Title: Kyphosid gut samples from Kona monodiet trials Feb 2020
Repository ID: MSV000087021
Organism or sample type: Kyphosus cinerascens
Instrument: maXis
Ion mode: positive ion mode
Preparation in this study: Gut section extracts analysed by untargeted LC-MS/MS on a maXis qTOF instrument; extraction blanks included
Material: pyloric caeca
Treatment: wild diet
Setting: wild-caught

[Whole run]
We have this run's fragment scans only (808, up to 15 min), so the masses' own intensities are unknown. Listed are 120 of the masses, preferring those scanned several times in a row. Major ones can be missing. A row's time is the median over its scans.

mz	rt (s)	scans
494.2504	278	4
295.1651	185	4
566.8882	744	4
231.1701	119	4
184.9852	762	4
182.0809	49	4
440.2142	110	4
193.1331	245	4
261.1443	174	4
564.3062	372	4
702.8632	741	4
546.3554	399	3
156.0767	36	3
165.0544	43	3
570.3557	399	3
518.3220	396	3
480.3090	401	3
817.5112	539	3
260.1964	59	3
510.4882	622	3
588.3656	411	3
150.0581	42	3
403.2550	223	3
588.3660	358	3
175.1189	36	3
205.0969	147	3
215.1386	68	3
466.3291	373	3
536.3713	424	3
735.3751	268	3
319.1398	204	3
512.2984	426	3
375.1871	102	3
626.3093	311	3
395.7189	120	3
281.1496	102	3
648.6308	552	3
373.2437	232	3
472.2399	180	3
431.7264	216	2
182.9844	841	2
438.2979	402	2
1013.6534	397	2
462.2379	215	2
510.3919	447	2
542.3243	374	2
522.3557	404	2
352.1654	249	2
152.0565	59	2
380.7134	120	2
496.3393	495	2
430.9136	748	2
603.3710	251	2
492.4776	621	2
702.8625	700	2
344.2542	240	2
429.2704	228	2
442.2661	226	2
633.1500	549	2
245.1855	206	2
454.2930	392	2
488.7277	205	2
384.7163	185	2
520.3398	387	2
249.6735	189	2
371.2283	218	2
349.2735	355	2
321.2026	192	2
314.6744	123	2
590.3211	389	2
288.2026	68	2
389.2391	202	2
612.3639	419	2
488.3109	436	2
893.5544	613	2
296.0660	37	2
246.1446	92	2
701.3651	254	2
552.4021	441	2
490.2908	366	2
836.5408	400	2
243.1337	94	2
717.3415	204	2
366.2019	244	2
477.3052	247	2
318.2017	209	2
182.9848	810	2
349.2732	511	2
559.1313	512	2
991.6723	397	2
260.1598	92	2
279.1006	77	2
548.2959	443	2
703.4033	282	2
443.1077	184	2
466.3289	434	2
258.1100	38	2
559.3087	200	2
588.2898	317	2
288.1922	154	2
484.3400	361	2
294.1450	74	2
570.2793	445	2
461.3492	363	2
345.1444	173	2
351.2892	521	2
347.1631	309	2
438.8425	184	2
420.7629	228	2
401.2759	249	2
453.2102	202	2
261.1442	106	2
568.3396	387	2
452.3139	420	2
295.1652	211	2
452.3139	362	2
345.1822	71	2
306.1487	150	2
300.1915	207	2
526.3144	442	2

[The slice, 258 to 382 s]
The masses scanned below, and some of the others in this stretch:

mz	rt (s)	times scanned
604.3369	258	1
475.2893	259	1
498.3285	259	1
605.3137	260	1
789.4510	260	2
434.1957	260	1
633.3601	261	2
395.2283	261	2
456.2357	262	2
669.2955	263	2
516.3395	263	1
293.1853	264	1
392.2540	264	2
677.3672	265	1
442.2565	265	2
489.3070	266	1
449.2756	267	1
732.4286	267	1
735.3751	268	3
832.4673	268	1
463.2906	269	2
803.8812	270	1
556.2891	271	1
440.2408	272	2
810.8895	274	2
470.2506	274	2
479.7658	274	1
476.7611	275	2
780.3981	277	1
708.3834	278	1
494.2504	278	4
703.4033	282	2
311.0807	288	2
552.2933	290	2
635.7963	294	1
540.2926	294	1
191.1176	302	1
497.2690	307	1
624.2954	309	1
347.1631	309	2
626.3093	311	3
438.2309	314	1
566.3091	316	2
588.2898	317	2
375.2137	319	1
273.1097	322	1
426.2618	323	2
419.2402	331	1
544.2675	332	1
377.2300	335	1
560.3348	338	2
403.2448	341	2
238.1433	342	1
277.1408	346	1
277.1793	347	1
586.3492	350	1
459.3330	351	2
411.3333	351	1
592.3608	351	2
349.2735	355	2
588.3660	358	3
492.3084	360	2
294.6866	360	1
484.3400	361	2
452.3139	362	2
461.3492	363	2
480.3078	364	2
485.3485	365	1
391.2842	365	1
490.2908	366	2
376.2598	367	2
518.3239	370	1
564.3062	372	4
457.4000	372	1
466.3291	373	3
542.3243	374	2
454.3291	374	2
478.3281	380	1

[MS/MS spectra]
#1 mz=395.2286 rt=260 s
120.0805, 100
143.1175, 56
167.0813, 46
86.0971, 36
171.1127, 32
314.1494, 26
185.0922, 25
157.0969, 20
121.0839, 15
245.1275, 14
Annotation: Tentative formulas, best first: C19H31N4O5+, score 0.19. Small ions: 86.0971 C5H12N+.

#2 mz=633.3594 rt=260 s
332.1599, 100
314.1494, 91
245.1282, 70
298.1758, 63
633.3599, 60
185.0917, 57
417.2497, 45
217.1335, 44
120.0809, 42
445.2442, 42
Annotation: C31H49N6O8+; most likely C31H48N6O8 as [M+H]+. No structure assigned. Confidence 0.99. Class: Polypeptides.
Assigned peaks: m/z 633.3599 C31H49N6O8+ precursor; m/z 445.2442 C23H33N4O5+; m/z 314.1494 C17H20N3O3+; m/z 298.1758 C14H24N3O4+; m/z 245.1282 C14H17N2O2+; m/z 217.1335 C13H17N2O+; m/z 185.0917 C8H13N2O3+

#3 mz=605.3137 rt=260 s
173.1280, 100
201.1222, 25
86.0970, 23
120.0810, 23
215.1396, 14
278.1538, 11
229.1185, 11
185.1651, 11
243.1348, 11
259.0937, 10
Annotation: Tentative composition C25H45N6O11+. The call may need more than this one scan. Confidence 0.57.
Assigned peaks: m/z 278.1538 C19H20NO+; m/z 229.1185 C10H17N2O4+; m/z 215.1396 C10H19N2O3+; m/z 185.1651 C10H21N2O+; m/z 173.1280 C8H17N2O2+; m/z 86.0970 C5H12N+

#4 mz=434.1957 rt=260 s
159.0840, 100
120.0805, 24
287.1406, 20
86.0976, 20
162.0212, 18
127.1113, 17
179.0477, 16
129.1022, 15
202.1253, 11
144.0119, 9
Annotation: C18H32N3O7S+; most likely C18H31N3O7S as [M+H]+. No structure assigned. This scan alone may not settle the call. Confidence 0.89.
Assigned peaks: m/z 202.1253 C10H20NOS+; m/z 159.0840 C8H15OS+; m/z 144.0119 C5H6NO2S+; m/z 127.1113 C8H15O+
Possible structures for C18H31N3O7S [M+H]+ (probability): CSCCC(NC(C)=O)C(=O)NC(CCC(=O)O)C(=O)NC(CC(C)C)C(=O)O (in silico) 14%; CCC(C)C(NC(=O)C(CCC(=O)O)NC(=O)C(CCSC)NC(C)=O)C(=O)O (in silico) 3%; none of these 83%

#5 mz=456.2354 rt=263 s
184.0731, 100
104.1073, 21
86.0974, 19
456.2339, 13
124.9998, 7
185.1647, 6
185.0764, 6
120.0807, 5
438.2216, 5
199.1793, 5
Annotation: A weak lead: LPC 11:1;O2, C19H38NO9P, [M+H]+. Confidence 0.73.
Assigned peaks: m/z 456.2339 C19H39NO9P+ precursor; m/z 184.0731 C5H15NO4P+; m/z 124.9998 C2H6O4P+; m/z 104.1073 C5H14NO+; m/z 86.0974 C5H12N+

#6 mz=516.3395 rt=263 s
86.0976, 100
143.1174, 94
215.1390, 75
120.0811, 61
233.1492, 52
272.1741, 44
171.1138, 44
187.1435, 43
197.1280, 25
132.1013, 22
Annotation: C24H46N5O7+; most likely C24H45N5O7 as [M+H]+. No structure assigned. Confidence 0.89. Class: Carboxylic acids and derivatives. This scan alone may not settle the call.
Assigned peaks: m/z 233.1492 C10H21N2O4+; m/z 215.1390 C10H19N2O3+; m/z 197.1280 C10H17N2O2+; m/z 187.1435 C9H19N2O2+; m/z 171.1138 C8H15N2O2+; m/z 143.1174 C7H15N2O+; m/z 132.1013 C6H14NO2+

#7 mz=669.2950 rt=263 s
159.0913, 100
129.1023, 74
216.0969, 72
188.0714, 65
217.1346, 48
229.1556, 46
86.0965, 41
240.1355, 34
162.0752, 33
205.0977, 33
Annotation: Small ions: 159.0913 C10H11N2+, 86.0965 C5H12N+. Commonly read as 159.0913 (tryptophan immonium), 86.0965 (leucine or isoleucine immonium), though other structures fit.

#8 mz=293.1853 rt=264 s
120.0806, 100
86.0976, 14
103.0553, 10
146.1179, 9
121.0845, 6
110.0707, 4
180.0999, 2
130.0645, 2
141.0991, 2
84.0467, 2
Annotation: Tentative formulas, best first: C16H25N2O3+, score 0.31. Small ions: 146.1179 C7H16NO2+.

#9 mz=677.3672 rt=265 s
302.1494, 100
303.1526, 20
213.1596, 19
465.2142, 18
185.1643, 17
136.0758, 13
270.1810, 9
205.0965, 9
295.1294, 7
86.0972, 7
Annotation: C36H49N6O7+; most likely C36H48N6O7 as [M+H]+. No structure assigned. Confidence 0.94.
Assigned peaks: m/z 465.2142 C25H29N4O5+; m/z 302.1494 C16H20N3O3+; m/z 270.1810 C13H24N3O3+; m/z 213.1596 C11H21N2O2+; m/z 185.1643 C10H21N2O+; m/z 136.0758 C8H10NO+; m/z 86.0972 C5H12N+
Possible structures for C36H48N6O7 [M+H]+ (probability): CCC(C)C(N)C(=O)NC(C(=O)NC(Cc1ccc(O)cc1)C(=O)N1CCCC1C(=O)NC(Cc1c[nH]c2ccccc12)C(=O)O)C(C)C 20%; CCC(C)C(NC(=O)C(N)C(C)C)C(=O)NC(Cc1ccc(O)cc1)C(=O)N1CCCC1C(=O)NC(Cc1c[nH]c2ccccc12)C(=O)O (in silico) 13%; none of these 67%

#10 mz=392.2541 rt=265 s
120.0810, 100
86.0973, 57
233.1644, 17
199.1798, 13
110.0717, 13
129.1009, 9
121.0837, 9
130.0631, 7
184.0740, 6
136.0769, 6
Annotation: [M+H]+ of C21H33N3O4; a weak lead is Phe-Leu-Ile, CCC(C)C(NC(=O)C(CC(C)C)NC(=O)C(N)Cc1ccccc1)C(=O)O or something close to it. Confidence 0.52. Class: Polypeptides.
Assigned peaks: m/z 233.1644 C14H21N2O+; m/z 199.1798 C11H23N2O+; m/z 110.0717 C5H8N3+; m/z 86.0973 C5H12N+

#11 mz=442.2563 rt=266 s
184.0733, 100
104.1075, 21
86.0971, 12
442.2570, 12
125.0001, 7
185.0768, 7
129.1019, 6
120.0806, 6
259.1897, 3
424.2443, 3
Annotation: A weak lead: LPC 11:0;O, C19H40NO8P, [M+H]+. Confidence 0.61.
Assigned peaks: m/z 442.2570 C19H41NO8P+ precursor; m/z 184.0733 C5H15NO4P+; m/z 125.0001 C2H6O4P+; m/z 104.1075 C5H14NO+; m/z 86.0971 C5H12N+

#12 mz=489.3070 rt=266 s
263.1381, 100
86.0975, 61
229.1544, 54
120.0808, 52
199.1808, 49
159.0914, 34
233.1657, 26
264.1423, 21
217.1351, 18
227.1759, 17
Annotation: C26H41N4O5+; most likely C26H40N4O5 as [M+H]+. No structure assigned. Confidence 0.84.
Assigned peaks: m/z 233.1657 C14H21N2O+; m/z 229.1544 C11H21N2O3+; m/z 227.1759 C12H23N2O2+; m/z 199.1808 C11H23N2O+; m/z 159.0914 C10H11N2+; m/z 86.0975 C5H12N+

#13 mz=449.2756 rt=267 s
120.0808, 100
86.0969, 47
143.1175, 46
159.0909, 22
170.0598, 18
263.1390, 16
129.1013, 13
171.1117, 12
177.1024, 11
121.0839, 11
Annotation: C23H37N4O5+; most likely C23H36N4O5 as [M+H]+. No structure assigned. Confidence 0.93. Class: Polypeptides.
Assigned peaks: m/z 263.1390 C14H19N2O3+; m/z 177.1024 C10H13N2O+; m/z 170.0598 C11H8NO+; m/z 159.0909 C10H11N2+; m/z 143.1175 C7H15N2O+; m/z 86.0969 C5H12N+

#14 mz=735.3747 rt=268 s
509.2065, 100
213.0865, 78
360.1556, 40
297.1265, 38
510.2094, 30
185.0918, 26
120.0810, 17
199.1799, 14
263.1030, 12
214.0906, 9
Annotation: C35H55N6O9S+; most likely C35H54N6O9S as [M+H]+. No structure assigned. Confidence 0.99. Class: Polypeptides.
Assigned peaks: m/z 509.2065 C23H33N4O7S+; m/z 297.1265 C14H21N2O3S+; m/z 263.1030 C13H15N2O4+; m/z 213.0865 C9H13N2O4+; m/z 199.1799 C11H23N2O+; m/z 185.0918 C8H13N2O3+
Possible structures for C35H54N6O9S [M+H]+ (probability): CCC(C)C(NC(=O)C(N)CC(C)C)C(=O)N1CCCC1C(=O)NC(CC(=O)O)C(=O)NC(Cc1ccccc1)C(=O)NC(CCSC)C(=O)O (in silico) 7%; CCC(C)C(N)C(=O)NC(C(=O)N1CCCC1C(=O)NC(CC(=O)O)C(=O)NC(Cc1ccccc1)C(=O)NC(CCSC)C(=O)O)C(C)CC (in silico) 5%; none of these 88%

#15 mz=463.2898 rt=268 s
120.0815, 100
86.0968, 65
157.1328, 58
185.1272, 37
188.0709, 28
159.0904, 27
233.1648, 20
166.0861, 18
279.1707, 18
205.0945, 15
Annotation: C24H39N4O5+; most likely C24H38N4O5 as [M+H]+. No structure assigned. Confidence 0.90. Class: Polypeptides.
Assigned peaks: m/z 279.1707 C15H23N2O3+; m/z 233.1648 C14H21N2O+; m/z 188.0709 C11H10NO2+; m/z 166.0861 C9H12NO2+; m/z 157.1328 C8H17N2O+; m/z 86.0968 C5H12N+

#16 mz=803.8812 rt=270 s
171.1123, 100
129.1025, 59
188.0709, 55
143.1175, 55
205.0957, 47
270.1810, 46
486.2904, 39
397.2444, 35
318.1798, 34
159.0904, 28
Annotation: No annotation.

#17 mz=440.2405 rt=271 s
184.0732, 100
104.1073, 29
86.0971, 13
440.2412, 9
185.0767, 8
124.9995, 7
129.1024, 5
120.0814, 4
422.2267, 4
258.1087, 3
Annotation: A weak lead: PC 11:0, C19H38NO8P, [M+H]+. Confidence 0.91.
Assigned peaks: m/z 440.2412 C19H39NO8P+ precursor; m/z 184.0732 C5H15NO4P+; m/z 124.9995 C2H6O4P+; m/z 104.1073 C5H14NO+; m/z 86.0971 C5H12N+

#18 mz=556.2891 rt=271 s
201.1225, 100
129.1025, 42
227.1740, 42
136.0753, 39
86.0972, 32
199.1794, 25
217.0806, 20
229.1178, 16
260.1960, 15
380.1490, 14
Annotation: Small ions: 86.0972 C5H12N+. Commonly read as 86.0972 (leucine or isoleucine immonium), though other structures fit.

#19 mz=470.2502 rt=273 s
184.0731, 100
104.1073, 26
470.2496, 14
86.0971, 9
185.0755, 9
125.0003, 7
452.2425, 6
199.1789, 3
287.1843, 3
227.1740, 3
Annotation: A weak lead: LPC 12:1;O2, C20H40NO9P, [M+H]+. Confidence 0.55.
Assigned peaks: m/z 470.2496 C20H41NO9P+ precursor; m/z 452.2425 C20H39NO8P+ (H2O lost); m/z 184.0731 C5H15NO4P+; m/z 125.0003 C2H6O4P+; m/z 104.1073 C5H14NO+; m/z 86.0971 C5H12N+

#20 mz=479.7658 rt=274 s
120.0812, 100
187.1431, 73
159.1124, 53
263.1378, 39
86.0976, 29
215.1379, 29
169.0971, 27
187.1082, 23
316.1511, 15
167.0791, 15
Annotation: Small ions: 169.0971 C8H13N2O2+.

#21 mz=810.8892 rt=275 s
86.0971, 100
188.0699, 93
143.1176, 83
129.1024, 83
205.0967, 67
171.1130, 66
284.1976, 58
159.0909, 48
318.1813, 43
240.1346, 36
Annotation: Small ions: 171.1130 C8H15N2O2+, 86.0971 C5H12N+. Commonly read as 86.0971 (leucine or isoleucine immonium), though other structures fit.

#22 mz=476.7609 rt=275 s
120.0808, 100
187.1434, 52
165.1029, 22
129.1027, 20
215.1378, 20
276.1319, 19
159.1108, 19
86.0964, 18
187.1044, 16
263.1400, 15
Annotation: Small ions: 165.1029 C9H13N2O+, 86.0964 C5H12N+. Commonly read as 86.0964 (leucine or isoleucine immonium), though other structures fit.

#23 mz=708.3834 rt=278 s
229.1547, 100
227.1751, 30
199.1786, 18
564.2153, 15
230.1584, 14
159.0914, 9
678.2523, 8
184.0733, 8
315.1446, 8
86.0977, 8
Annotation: Small ions: 159.0914 C10H11N2+.

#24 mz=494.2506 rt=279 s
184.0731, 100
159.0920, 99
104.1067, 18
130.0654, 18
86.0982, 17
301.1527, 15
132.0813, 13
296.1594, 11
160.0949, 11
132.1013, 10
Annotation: Small ions: 159.0920 C10H11N2+, 132.0813 C9H10N+, 130.0654 C9H8N+, 104.1067 C5H14NO+. Commonly read as 159.0920 (tryptophan immonium), 130.0654 (indole methylene), 104.1067 (choline), though other structures fit.

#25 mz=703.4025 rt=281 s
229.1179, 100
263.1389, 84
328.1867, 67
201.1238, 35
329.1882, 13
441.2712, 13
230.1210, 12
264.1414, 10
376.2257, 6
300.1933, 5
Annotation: C35H55N6O9+; most likely C35H54N6O9 as [M+H]+. No structure assigned. Confidence 0.99.
Assigned peaks: m/z 441.2712 C21H37N4O6+; m/z 328.1867 C15H26N3O5+; m/z 263.1389 C14H19N2O3+; m/z 229.1179 C10H17N2O4+; m/z 201.1238 C9H17N2O3+

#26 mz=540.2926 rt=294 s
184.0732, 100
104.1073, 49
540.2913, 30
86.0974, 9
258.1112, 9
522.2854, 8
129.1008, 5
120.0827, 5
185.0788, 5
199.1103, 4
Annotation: C24H47NO10P+; most likely C24H46NO10P as [M+H]+. No structure assigned. Confidence 0.78.
Assigned peaks: m/z 540.2913 C24H47NO10P+ precursor; m/z 522.2854 C24H45NO9P+ (H2O lost); m/z 258.1112 C8H21NO6P+; m/z 199.1103 C7H20O4P+; m/z 184.0732 C5H15NO4P+; m/z 104.1073 C5H14NO+; m/z 86.0974 C5H12N+

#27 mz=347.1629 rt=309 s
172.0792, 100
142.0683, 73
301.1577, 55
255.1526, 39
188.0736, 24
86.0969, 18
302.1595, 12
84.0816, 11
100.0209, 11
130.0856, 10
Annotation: C15H27N2O5S+; most likely C15H26N2O5S as [M+H]+. No structure assigned. Confidence 0.96. Class: Carboxylic acids and derivatives.
Assigned peaks: m/z 301.1577 C14H25N2O3S+ (CH2O2 lost); m/z 255.1526 C13H23N2OS+ (C2H4O4 lost); m/z 188.0736 C8H14NO2S+; m/z 172.0792 C8H14NOS+; m/z 142.0683 C7H12NS+; m/z 130.0856 C6H12NO2+; m/z 100.0209 C4H6NS+; m/z 86.0969 C5H12N+; m/z 84.0816 C5H10N+

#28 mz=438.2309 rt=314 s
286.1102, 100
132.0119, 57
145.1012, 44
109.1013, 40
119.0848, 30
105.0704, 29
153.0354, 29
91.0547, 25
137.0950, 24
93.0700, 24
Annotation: Tentative composition C23H36NO5S+. Confidence 0.53.
Assigned peaks: m/z 286.1102 C13H20NO4S+; m/z 145.1012 C11H13+; m/z 132.0119 C4H6NO2S+; m/z 119.0848 C9H11+; m/z 109.1013 C8H13+; m/z 105.0704 C8H9+; m/z 93.0700 C7H9+; m/z 91.0547 C7H7+

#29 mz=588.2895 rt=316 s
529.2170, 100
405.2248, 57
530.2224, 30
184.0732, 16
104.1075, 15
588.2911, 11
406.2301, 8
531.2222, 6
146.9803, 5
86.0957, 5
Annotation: C26H48NNaO10P+; most likely C26H48NO10P as [M+Na]+. No structure assigned. Confidence 0.91.
Assigned peaks: m/z 588.2911 C26H48NNaO10P+ precursor; m/z 529.2170 C23H39NaO10P+ (C3H9N lost); m/z 104.1075 C5H14NO+; m/z 86.0957 C5H12N+
Possible structures for C26H48NO10P [M+Na]+ (probability): CCCCCC(O)C=CC1C(O)CC(O)C1CC=CCC(=O)OC(CO)COP(=O)([O-])OCC[N+](C)(C)C (in silico) 19%; none of these 81%

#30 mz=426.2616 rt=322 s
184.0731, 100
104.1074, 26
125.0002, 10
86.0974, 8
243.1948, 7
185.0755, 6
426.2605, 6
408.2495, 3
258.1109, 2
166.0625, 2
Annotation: Lipid: LPC 11:0 (C19H40NO7P, [M+H]+).
Assigned peaks: m/z 426.2605 C19H41NO7P+ precursor; m/z 243.1948 C14H27O3+; m/z 184.0731 C5H15NO4P+; m/z 125.0002 C2H6O4P+; m/z 104.1074 C5H14NO+; m/z 86.0974 C5H12N+

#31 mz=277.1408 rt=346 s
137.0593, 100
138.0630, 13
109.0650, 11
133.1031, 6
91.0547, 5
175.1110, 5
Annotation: Small ions: 109.0650 C7H9O+, 91.0547 C7H7+.

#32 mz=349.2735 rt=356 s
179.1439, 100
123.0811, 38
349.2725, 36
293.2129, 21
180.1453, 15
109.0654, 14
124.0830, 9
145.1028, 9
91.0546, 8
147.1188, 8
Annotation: [M+H]+ of C22H36O3; a weak lead is 12,15-Epoxy-13,14-dimethyleicosa-10,12,14-trienoic acid, CCCCCc1oc(C=CCCCCCCCCC(=O)O)c(C)c1C or something close to it. Confidence 0.51.
Assigned peaks: m/z 349.2725 C22H37O3+ precursor; m/z 179.1439 C12H19O+; m/z 123.0811 C8H11O+; m/z 109.0654 C7H9O+; m/z 91.0546 C7H7+
Possible structures for C22H36O3 [M+H]+ (probability): 12,15-Epoxy-13,14-dimethyleicosa-10,12,14-trienoic acid, CCCCCc1oc(C=CCCCCCCCCC(=O)O)c(C)c1C 30%; 10-(4-octylfuran-3-yl)dec-8-enoic acid, CCCCCCCCc1cocc1CC=CCCCCCCC(=O)O 4%; none of these 66%

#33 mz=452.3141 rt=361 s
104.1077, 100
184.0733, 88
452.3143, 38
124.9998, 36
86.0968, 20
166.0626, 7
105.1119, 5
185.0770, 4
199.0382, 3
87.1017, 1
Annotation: A weak lead: LPC O-14:1, C22H46NO6P, [M+H]+. Confidence 0.57.
Assigned peaks: m/z 452.3143 C22H47NO6P+ precursor; m/z 184.0733 C5H15NO4P+; m/z 166.0626 C5H13NO3P+; m/z 124.9998 C2H6O4P+; m/z 104.1077 C5H14NO+; m/z 86.0968 C5H12N+

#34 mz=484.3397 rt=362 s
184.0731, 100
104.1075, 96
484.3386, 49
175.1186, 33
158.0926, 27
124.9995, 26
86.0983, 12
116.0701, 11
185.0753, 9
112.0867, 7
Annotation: C23H51NO7P+; most likely C23H50NO7P as [M+H]+. No structure assigned. This scan alone may not settle the call. Confidence 0.74.
Assigned peaks: m/z 484.3386 C23H51NO7P+ precursor; m/z 184.0731 C5H15NO4P+; m/z 124.9995 C2H6O4P+; m/z 116.0701 C5H10NO2+; m/z 104.1075 C5H14NO+

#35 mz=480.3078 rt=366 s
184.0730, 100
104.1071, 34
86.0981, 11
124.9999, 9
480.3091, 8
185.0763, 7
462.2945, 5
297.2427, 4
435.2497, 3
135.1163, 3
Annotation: [M+H]+ of LPC 15:1, C23H46NO7P (rule-based lipid annotation). Double-bond position and branching are not determined.
Assigned peaks: m/z 480.3091 C23H47NO7P+ precursor; m/z 184.0730 C5H15NO4P+; m/z 124.9999 C2H6O4P+; m/z 104.1071 C5H14NO+

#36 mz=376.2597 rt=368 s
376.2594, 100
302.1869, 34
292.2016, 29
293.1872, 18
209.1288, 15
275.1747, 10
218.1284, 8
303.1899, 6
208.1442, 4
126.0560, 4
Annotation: Composition C21H34N3O3+; not identified further. Confidence 0.94. Class: Benzene and substituted derivatives.
Assigned peaks: m/z 376.2594 C21H34N3O3+ precursor; m/z 302.1869 C17H24N3O2+ (C4H10O lost); m/z 293.1872 C16H25N2O3+ (C5H9N lost); m/z 292.2016 C16H26N3O2+ (C5H8O lost); m/z 275.1747 C16H23N2O2+; m/z 218.1284 C12H16N3O+; m/z 209.1288 C11H17N2O2+; m/z 208.1442 C11H18N3O+; m/z 126.0560 C6H8NO2+

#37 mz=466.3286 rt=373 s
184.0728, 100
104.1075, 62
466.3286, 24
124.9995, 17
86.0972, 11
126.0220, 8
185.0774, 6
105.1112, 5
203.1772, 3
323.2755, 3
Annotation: A weak lead: LPC O-15:1, C23H48NO6P, [M+H]+. Confidence 0.81.
Assigned peaks: m/z 466.3286 C23H49NO6P+ precursor; m/z 184.0728 C5H15NO4P+; m/z 124.9995 C2H6O4P+; m/z 104.1075 C5H14NO+; m/z 86.0972 C5H12N+

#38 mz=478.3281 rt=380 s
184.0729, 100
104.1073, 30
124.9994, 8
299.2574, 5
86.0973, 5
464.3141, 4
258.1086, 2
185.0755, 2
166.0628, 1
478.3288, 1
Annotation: Composition C24H49NO6P+; not identified further. Confidence 1.00. Class: Glycerophospholipids.
Assigned peaks: m/z 478.3288 C24H49NO6P+ precursor; m/z 299.2574 C18H35O3+; m/z 184.0729 C5H15NO4P+; m/z 124.9994 C2H6O4P+; m/z 104.1073 C5H14NO+; m/z 86.0973 C5H12N+

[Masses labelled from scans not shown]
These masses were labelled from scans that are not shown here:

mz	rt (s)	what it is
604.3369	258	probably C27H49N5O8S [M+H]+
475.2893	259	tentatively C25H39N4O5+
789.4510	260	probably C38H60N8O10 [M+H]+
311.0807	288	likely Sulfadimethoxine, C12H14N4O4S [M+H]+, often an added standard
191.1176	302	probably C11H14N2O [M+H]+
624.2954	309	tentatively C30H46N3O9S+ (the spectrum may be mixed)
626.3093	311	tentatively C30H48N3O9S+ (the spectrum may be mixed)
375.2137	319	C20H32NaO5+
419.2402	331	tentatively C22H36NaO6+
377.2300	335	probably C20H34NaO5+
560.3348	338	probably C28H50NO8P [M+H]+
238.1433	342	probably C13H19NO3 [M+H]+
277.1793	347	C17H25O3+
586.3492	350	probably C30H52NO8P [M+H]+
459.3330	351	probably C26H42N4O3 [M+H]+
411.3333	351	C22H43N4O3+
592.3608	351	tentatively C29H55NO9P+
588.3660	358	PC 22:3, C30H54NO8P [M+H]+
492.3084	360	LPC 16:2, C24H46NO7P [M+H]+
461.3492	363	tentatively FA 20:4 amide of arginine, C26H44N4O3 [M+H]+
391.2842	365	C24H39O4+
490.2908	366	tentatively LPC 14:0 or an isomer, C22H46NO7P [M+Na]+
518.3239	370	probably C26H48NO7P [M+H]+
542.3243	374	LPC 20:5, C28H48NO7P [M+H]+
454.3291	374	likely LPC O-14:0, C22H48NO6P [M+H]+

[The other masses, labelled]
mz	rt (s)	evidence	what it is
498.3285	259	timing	probably [M+H-H2O]+ of the molecule that gives 516.3395 (C24H45N5O7)
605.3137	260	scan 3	tentatively C25H45N6O11+
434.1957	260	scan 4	probably C18H31N3O7S [M+H]+
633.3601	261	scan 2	probably C31H48N6O8 [M+H]+
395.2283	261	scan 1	unknown
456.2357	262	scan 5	tentatively LPC 11:1;O2, C19H38NO9P [M+H]+
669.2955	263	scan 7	unknown
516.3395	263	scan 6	probably C24H45N5O7 [M+H]+
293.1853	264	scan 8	unknown
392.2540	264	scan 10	tentatively Phe-Leu-Ile or an isomer, C21H33N3O4 [M+H]+
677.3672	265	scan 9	probably C36H48N6O7 [M+H]+
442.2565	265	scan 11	tentatively LPC 11:0;O, C19H40NO8P [M+H]+
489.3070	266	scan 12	probably C26H40N4O5 [M+H]+
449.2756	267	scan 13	probably C23H36N4O5 [M+H]+
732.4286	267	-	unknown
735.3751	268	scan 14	probably C35H54N6O9S [M+H]+
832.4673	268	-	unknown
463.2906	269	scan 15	probably C24H38N4O5 [M+H]+
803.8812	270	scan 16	unknown
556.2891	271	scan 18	unknown
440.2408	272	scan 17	tentatively PC 11:0, C19H38NO8P [M+H]+
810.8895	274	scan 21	unknown
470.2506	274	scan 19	tentatively LPC 12:1;O2, C20H40NO9P [M+H]+
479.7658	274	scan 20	unknown
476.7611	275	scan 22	unknown
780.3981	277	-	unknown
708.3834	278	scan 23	unknown
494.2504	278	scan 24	unknown
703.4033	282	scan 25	probably C35H54N6O9 [M+H]+
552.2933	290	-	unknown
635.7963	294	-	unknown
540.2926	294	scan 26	probably C24H46NO10P [M+H]+
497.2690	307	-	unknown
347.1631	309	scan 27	probably C15H26N2O5S [M+H]+
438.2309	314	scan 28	tentatively C23H36NO5S+
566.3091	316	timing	probably [M+H]+ of the molecule that gives 588.2898 (C26H48NO10P)
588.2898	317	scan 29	probably C26H48NO10P [M+Na]+
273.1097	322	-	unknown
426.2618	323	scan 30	LPC 11:0, C19H40NO7P [M+H]+
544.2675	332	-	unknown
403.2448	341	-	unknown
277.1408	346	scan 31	unknown
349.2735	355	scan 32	tentatively 12,15-Epoxy-13,14-dimethyleicosa-10,12,14-trienoic acid or an isomer, C22H36O3 [M+H]+
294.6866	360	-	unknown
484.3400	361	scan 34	probably C23H50NO7P [M+H]+
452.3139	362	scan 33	tentatively LPC O-14:1, C22H46NO6P [M+H]+
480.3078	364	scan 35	LPC 15:1, C23H46NO7P [M+H]+
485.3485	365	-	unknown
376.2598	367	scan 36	C21H34N3O3+
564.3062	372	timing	probably [M+Na]+ of the molecule that gives 542.3243 (LPC 20:5)
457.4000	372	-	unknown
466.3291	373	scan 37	tentatively LPC O-15:1, C23H48NO6P [M+H]+
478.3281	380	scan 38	C24H49NO6P+

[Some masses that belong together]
- At 263 s, 2 masses probably come from one molecule, C24H45N5O7: 516.3395 [M+H]+ and 498.3285 [M+H-H2O]+.
- At 317 s, 2 masses probably come from one molecule, C26H48NO10P: 588.2898 [M+Na]+ and 566.3091 [M+H]+.
- At 374 s, 2 masses probably come from one molecule, LPC 20:5 (C28H48NO7P): 542.3243 [M+H]+ and 564.3062 [M+Na]+.